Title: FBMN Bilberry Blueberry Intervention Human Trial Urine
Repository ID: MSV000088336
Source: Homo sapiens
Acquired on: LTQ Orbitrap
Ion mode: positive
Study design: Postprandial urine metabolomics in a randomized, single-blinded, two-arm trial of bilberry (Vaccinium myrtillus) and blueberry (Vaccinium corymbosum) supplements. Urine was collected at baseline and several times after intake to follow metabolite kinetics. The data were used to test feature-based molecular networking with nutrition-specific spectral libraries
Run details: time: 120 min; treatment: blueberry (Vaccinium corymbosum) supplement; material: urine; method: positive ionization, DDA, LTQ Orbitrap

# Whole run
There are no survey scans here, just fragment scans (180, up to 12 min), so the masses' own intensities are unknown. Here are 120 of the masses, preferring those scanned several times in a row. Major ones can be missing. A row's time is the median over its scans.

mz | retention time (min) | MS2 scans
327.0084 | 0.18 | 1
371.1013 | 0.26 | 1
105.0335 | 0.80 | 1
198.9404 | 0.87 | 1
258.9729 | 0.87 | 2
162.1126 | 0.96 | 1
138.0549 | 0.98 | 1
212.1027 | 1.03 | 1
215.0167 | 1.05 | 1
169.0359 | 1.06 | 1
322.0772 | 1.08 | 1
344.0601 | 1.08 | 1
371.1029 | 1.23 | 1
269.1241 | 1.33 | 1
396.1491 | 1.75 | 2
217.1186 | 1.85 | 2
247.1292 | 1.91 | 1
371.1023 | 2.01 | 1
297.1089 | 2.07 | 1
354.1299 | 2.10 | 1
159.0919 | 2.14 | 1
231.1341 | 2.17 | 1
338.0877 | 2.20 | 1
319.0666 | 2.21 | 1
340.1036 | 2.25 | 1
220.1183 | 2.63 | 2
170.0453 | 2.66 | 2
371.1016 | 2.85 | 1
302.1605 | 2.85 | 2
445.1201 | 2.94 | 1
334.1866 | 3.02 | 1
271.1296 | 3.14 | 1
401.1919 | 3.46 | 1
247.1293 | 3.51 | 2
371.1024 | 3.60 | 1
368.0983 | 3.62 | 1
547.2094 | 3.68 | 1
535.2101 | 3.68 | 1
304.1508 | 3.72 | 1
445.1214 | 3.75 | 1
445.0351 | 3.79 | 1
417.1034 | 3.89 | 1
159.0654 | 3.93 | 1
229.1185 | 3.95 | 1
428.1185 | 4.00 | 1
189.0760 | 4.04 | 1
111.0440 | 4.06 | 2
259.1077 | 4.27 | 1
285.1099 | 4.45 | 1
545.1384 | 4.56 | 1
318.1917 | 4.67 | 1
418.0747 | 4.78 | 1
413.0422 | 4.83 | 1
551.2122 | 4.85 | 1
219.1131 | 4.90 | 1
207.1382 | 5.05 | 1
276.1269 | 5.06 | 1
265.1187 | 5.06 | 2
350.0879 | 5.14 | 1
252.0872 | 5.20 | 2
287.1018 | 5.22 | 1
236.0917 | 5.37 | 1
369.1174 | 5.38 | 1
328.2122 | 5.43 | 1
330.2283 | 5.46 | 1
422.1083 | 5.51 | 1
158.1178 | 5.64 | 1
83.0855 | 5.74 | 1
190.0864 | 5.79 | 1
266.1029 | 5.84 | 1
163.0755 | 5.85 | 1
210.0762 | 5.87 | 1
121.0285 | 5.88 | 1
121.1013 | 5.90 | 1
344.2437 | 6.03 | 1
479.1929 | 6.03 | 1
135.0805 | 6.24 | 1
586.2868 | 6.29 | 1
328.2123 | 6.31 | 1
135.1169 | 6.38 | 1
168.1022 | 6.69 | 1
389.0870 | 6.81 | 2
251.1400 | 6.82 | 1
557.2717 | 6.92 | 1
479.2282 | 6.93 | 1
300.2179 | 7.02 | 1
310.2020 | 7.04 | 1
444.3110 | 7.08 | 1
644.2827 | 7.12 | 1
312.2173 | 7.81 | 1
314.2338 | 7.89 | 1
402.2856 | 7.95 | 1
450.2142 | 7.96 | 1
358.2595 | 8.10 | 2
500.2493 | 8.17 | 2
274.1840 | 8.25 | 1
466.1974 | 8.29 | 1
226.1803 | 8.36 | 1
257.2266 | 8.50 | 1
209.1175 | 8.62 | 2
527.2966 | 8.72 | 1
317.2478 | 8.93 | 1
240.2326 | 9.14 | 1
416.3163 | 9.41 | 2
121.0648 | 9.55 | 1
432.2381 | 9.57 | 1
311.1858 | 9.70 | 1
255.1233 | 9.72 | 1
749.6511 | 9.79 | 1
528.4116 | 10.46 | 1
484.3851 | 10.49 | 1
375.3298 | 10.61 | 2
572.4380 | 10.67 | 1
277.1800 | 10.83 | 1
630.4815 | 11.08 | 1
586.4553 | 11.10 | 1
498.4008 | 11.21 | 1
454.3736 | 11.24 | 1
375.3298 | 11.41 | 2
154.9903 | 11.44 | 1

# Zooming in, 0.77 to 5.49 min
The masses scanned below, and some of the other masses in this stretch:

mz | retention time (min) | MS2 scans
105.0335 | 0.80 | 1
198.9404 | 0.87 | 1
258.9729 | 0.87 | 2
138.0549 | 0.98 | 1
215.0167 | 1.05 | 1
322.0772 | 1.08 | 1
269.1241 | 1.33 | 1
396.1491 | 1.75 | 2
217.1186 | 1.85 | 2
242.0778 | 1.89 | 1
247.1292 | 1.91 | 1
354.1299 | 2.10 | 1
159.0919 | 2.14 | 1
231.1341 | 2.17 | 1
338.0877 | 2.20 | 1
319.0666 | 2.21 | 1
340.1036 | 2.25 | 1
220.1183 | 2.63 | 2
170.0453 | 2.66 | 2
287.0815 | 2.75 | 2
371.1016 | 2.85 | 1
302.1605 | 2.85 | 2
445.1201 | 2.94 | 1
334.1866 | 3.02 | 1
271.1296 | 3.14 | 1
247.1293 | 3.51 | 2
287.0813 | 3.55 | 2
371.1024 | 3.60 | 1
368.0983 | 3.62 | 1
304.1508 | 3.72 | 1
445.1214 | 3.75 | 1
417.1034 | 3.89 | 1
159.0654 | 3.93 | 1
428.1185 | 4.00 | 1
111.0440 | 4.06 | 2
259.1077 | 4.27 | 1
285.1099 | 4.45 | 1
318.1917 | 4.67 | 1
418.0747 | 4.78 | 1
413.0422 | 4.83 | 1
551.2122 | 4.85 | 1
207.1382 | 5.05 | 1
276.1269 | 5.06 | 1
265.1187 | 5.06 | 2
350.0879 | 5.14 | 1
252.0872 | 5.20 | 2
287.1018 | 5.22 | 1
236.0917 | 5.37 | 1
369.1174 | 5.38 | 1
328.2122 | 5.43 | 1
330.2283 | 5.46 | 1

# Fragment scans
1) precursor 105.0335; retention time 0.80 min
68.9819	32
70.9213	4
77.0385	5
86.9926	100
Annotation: Ion formula C7H5O+; adduct and structure open. May be an in-source fragment. Some main peaks are unassigned, so the spectrum may be mixed.

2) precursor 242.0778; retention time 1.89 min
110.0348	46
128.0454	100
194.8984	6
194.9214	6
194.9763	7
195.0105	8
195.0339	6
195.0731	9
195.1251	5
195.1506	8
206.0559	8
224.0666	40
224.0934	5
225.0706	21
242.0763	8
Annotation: Neutral losses: H2O to 224.0666, C5H8O4 to 110.0348. Tentative formulas, best first: C9H12N3O5+, score 0.14. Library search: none.

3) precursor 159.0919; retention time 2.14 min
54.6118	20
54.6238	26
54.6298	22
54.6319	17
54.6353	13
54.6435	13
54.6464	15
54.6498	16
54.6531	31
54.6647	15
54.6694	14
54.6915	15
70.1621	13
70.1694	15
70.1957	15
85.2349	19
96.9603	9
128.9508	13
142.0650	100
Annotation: Ion C10H11N2+, likely [M+H]+ of C10H10N2; structure open. Some main peaks are unassigned, so the spectrum may be mixed.

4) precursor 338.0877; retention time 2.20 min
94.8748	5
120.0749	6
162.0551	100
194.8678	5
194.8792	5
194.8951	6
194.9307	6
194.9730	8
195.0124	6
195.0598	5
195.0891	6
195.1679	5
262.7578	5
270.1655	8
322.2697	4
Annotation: Neutral losses: C6H8O6 to 162.0551. Tentative formulas, best first: C15H16NO8+, score 0.11. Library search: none.

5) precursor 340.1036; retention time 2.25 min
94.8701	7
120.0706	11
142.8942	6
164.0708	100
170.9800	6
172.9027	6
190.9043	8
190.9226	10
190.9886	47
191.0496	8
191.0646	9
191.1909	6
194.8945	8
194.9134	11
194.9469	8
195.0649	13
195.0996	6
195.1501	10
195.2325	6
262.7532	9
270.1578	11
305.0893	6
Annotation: Best ion formula, uncertain: C15H18NO8+. A better scan would help confirm this.
Peaks: 164.0708 C9H10NO2+; 195.0649 C10H11O4+

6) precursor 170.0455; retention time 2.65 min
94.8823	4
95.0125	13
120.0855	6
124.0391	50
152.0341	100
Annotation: Likely N-(2-furoyl)glycine, O=C(O)CNC(=O)c1ccco1 (C7H7NO4, [M+H]+). Likely class: Carboxylic acids and derivatives.
Candidates for C7H7NO4 [M+H]+, with the chance of each: 0.76 N-(2-furoyl)glycine, O=C(O)CNC(=O)c1ccco1; 0.24 other
Peaks: 95.0125 C5H3O2+ (*C(=O)c1ccco1); 124.0391 C6H6NO2+ loss of CH2O2; 152.0341 C7H6NO3+ loss of H2O

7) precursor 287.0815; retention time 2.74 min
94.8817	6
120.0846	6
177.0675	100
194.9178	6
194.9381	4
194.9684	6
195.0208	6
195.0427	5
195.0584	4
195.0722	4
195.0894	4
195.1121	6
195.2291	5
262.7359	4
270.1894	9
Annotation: Best ion formula, uncertain: C9H21O6P2+. A better scan would help confirm this.
Candidates for C9H20O6P2 [M+H]+, with the chance of each: 0.21 CCC1(COP(C)(=O)OC)COP(C)(=O)OC1; 0.79 other
Peaks: 177.0675 C7H14O3P+

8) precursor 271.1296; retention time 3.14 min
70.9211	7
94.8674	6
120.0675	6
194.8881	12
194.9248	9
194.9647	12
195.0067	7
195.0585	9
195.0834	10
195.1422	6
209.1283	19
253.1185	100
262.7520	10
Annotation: Neutral losses: H2O to 253.1185. Tentative formulas, best first: C12H19N2O5+, score 0.28. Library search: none.

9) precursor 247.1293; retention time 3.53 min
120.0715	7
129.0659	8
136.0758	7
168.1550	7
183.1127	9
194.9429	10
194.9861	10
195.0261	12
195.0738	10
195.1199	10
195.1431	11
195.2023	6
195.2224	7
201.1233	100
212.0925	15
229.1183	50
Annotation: Ion C10H19N2O5+, likely [M+H]+ of C10H18N2O5; structure open. A better scan would help confirm this.
Peaks: 129.0659 C5H9N2O2+; 136.0758 C8H10NO+; 183.1127 C9H15N2O2+ loss of CH2O2 + H2O; 201.1233 C9H17N2O3+ loss of CH2O2; 229.1183 C10H17N2O4+ loss of H2O

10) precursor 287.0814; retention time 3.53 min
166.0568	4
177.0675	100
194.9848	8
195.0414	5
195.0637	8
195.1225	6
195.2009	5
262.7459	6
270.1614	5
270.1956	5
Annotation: Best ion formula, uncertain: C9H21O6P2+. A better scan would help confirm this.
Candidates for C9H20O6P2 [M+H]+, with the chance of each: 0.24 CCC1(COP(C)(=O)OC)COP(C)(=O)OC1; 0.76 other
Peaks: 177.0675 C7H14O3P+

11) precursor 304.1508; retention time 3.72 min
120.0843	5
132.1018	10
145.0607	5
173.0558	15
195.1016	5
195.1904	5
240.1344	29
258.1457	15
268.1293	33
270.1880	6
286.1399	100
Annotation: Ion C12H22N3O6+, likely [M+H]+ of C12H21N3O6; structure open.
Peaks: 132.1018 C6H14NO2+; 145.0607 C5H9N2O3+; 173.0558 C6H9N2O4+; 195.1016 C11H15O3+; 240.1344 C11H18N3O3+ loss of CH2O2 + H2O; 268.1293 C12H18N3O4+ loss of 2 H2O; 286.1399 C12H20N3O5+ loss of H2O

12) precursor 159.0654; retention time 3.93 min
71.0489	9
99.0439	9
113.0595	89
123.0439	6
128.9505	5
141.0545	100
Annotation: Ion C7H11O4+, likely [M+H]+ of C7H10O4; structure open.
Peaks: 71.0489 C4H7O+ loss of C3H4O3; 99.0439 C5H7O2+ loss of C2H4O2; 113.0595 C6H9O2+ loss of CH2O2; 123.0439 C7H7O2+ loss of 2 H2O; 141.0545 C7H9O3+ loss of H2O

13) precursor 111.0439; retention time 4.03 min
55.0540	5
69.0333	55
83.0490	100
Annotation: Ion formula C6H7O2+; adduct and structure open.
Peaks: 55.0540 C4H7+ loss of C2O2; 69.0333 C4H5O+ loss of C2H2O; 83.0490 C5H7O+ loss of CO

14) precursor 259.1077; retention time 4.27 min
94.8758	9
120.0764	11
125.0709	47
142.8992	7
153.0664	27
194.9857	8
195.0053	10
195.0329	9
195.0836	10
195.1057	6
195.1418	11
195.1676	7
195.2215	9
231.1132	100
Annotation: Best ion formula, uncertain: C14H15N2O3+.
Peaks: 125.0709 C6H9N2O+; 153.0664 C7H9N2O2+; 231.1132 C13H15N2O2+ loss of CO

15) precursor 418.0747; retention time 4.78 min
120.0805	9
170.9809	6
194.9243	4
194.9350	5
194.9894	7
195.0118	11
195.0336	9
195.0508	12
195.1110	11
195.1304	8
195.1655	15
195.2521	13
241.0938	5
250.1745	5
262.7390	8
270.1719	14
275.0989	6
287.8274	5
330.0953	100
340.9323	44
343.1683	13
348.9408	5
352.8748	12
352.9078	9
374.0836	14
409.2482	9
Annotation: Neutral losses: CO2 to 374.0836. No formula scored well. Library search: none.

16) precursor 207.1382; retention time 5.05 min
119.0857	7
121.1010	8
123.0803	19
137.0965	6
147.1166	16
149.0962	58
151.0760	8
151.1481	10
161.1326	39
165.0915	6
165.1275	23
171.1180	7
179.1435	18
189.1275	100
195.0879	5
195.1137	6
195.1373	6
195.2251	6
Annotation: Ion formula C13H19O2+; adduct and structure open.
Peaks: 119.0857 C9H11+ loss of C4H8O2; 121.1010 C9H13+ loss of C4H6O2; 123.0803 C8H11O+ loss of C5H8O; 137.0965 C9H13O+ loss of C4H6O; 147.1166 C11H15+ loss of C2H4O2; 149.0962 C10H13O+ loss of C3H6O; 151.0760 C9H11O2+ loss of C4H8; 151.1481 C11H19+ loss of C2O2; 161.1326 C12H17+ loss of CH2O2; 165.0915 C10H13O2+ loss of C3H6; 165.1275 C11H17O+ loss of C2H2O; 179.1435 C12H19O+ loss of CO; 189.1275 C13H17O+ loss of H2O

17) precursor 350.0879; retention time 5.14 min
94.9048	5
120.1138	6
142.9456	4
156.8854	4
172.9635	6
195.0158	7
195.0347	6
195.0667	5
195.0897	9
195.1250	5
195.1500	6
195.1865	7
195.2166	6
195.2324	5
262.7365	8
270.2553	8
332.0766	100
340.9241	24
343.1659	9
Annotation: Best ion formula, uncertain: C17H20NO3S2+.
Candidates for C17H19NO3S2 [M+H]+, with the chance of each: 0.46 O=C(OC1CN2CCC1CC2)C(O)(c1cccs1)c1cccs1; 0.54 other
Peaks: 332.0766 C17H18NO2S2+ loss of H2O

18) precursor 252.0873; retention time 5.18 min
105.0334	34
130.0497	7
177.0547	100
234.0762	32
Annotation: Tentatively 2-(phenylcarbonylamino)pentanedioic acid, O=C(O)CCC(NC(=O)c1ccccc1)C(=O)O or a related isomer (C12H13NO5, [M+H]+). Likely class: Carboxylic acids and derivatives.
Candidates for C12H13NO5 [M+H]+, with the chance of each: 0.32 2-(phenylcarbonylamino)pentanedioic acid, O=C(O)CCC(NC(=O)c1ccccc1)C(=O)O; 0.68 other
Peaks: 105.0334 C7H5O+; 130.0497 C5H8NO3+; 177.0547 C10H9O3+ loss of C2H5NO2; 234.0762 C12H12NO4+ loss of H2O

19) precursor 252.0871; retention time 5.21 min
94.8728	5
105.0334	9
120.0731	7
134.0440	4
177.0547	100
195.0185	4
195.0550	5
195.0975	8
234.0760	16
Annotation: Ion C12H14NO5+, likely [M+H]+ of C12H13NO5; structure open. Likely class: Carboxylic acids and derivatives.
Candidates for C12H13NO5 [M+H]+, with the chance of each: 0.30 2-(phenylcarbonylamino)pentanedioic acid, O=C(O)CCC(NC(=O)c1ccccc1)C(=O)O; 0.70 other
Peaks: 105.0334 C7H5O+; 134.0440 C4H8NO4+; 177.0547 C10H9O3+ loss of C2H5NO2; 234.0760 C12H12NO4+ loss of H2O

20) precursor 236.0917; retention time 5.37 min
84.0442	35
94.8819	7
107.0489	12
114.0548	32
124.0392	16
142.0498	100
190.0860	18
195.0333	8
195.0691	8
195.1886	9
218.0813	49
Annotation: Ion C12H14NO4+, likely [M+H]+ of C12H13NO4; structure open.
Peaks: 84.0442 C4H6NO+; 107.0489 C7H7O+; 114.0548 C5H8NO2+; 124.0392 C6H6NO2+; 142.0498 C6H8NO3+ loss of C6H6O; 190.0860 C11H12NO2+ loss of CH2O2; 218.0813 C12H12NO3+ loss of H2O

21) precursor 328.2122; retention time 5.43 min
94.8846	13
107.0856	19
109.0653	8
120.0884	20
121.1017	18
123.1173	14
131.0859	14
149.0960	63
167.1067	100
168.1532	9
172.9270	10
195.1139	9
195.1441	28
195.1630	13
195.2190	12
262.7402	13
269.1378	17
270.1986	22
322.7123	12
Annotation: Neutral losses: C3H9N to 269.1378. Tentative formulas, best first: C17H30NO5+, score 0.23. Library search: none.

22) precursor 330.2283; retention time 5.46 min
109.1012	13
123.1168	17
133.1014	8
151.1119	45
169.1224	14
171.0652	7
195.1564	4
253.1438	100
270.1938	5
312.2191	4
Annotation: Ion formula C17H32NO5+; adduct and structure open. Likely class: Fatty Acyls.
Peaks: 109.1012 C8H13+; 123.1168 C9H15+; 133.1014 C10H13+; 151.1119 C10H15O+; 169.1224 C10H17O2+; 171.0652 C8H11O4+; 253.1438 C14H21O4+

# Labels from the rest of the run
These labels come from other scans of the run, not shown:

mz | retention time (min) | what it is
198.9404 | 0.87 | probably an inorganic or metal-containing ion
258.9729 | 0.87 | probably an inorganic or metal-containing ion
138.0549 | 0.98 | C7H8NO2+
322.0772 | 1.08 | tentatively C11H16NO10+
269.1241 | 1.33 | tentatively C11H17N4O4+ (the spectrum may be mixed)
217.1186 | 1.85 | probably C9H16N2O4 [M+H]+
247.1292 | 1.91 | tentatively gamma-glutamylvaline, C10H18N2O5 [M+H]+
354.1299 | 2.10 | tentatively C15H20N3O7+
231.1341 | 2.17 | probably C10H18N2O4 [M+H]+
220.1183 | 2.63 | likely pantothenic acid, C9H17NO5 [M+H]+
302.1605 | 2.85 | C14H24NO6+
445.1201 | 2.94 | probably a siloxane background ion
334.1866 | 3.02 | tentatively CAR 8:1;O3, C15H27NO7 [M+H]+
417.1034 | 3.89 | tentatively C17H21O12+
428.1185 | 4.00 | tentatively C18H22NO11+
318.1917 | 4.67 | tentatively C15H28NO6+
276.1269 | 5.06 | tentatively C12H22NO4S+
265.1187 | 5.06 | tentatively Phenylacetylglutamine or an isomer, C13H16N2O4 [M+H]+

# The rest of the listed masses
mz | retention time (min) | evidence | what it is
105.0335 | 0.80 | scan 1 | probably C7H5O+ (the spectrum may be mixed)
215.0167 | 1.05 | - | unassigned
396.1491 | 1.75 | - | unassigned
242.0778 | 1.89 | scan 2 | unassigned
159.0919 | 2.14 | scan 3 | probably C10H10N2 [M+H]+ (the spectrum may be mixed)
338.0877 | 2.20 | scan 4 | unassigned
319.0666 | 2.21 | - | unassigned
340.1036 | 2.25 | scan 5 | tentatively C15H18NO8+
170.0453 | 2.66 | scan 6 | likely N-(2-furoyl)glycine, C7H7NO4 [M+H]+
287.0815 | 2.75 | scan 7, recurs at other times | tentatively C9H21O6P2+ (perhaps background, or a peak's tail)
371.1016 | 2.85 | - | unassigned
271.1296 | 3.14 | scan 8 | unassigned
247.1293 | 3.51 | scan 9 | probably C10H18N2O5 [M+H]+
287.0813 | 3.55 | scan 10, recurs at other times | tentatively C9H21O6P2+ (perhaps background, or a peak's tail)
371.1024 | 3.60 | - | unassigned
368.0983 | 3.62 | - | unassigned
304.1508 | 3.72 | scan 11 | probably C12H21N3O6 [M+H]+
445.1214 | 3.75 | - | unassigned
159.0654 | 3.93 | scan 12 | probably C7H10O4 [M+H]+
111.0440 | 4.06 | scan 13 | C6H7O2+
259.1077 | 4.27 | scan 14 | tentatively C14H15N2O3+
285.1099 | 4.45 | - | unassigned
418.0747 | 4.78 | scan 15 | unassigned
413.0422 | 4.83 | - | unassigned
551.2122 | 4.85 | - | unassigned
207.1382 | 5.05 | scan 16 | C13H19O2+
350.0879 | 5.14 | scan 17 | tentatively C17H20NO3S2+
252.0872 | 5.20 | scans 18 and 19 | tentatively 2-(phenylcarbonylamino)pentanedioic acid or an isomer, C12H13NO5 [M+H]+
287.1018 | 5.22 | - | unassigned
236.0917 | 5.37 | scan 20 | probably C12H13NO4 [M+H]+
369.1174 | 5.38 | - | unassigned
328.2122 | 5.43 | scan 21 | unassigned
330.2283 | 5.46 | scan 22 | C17H32NO5+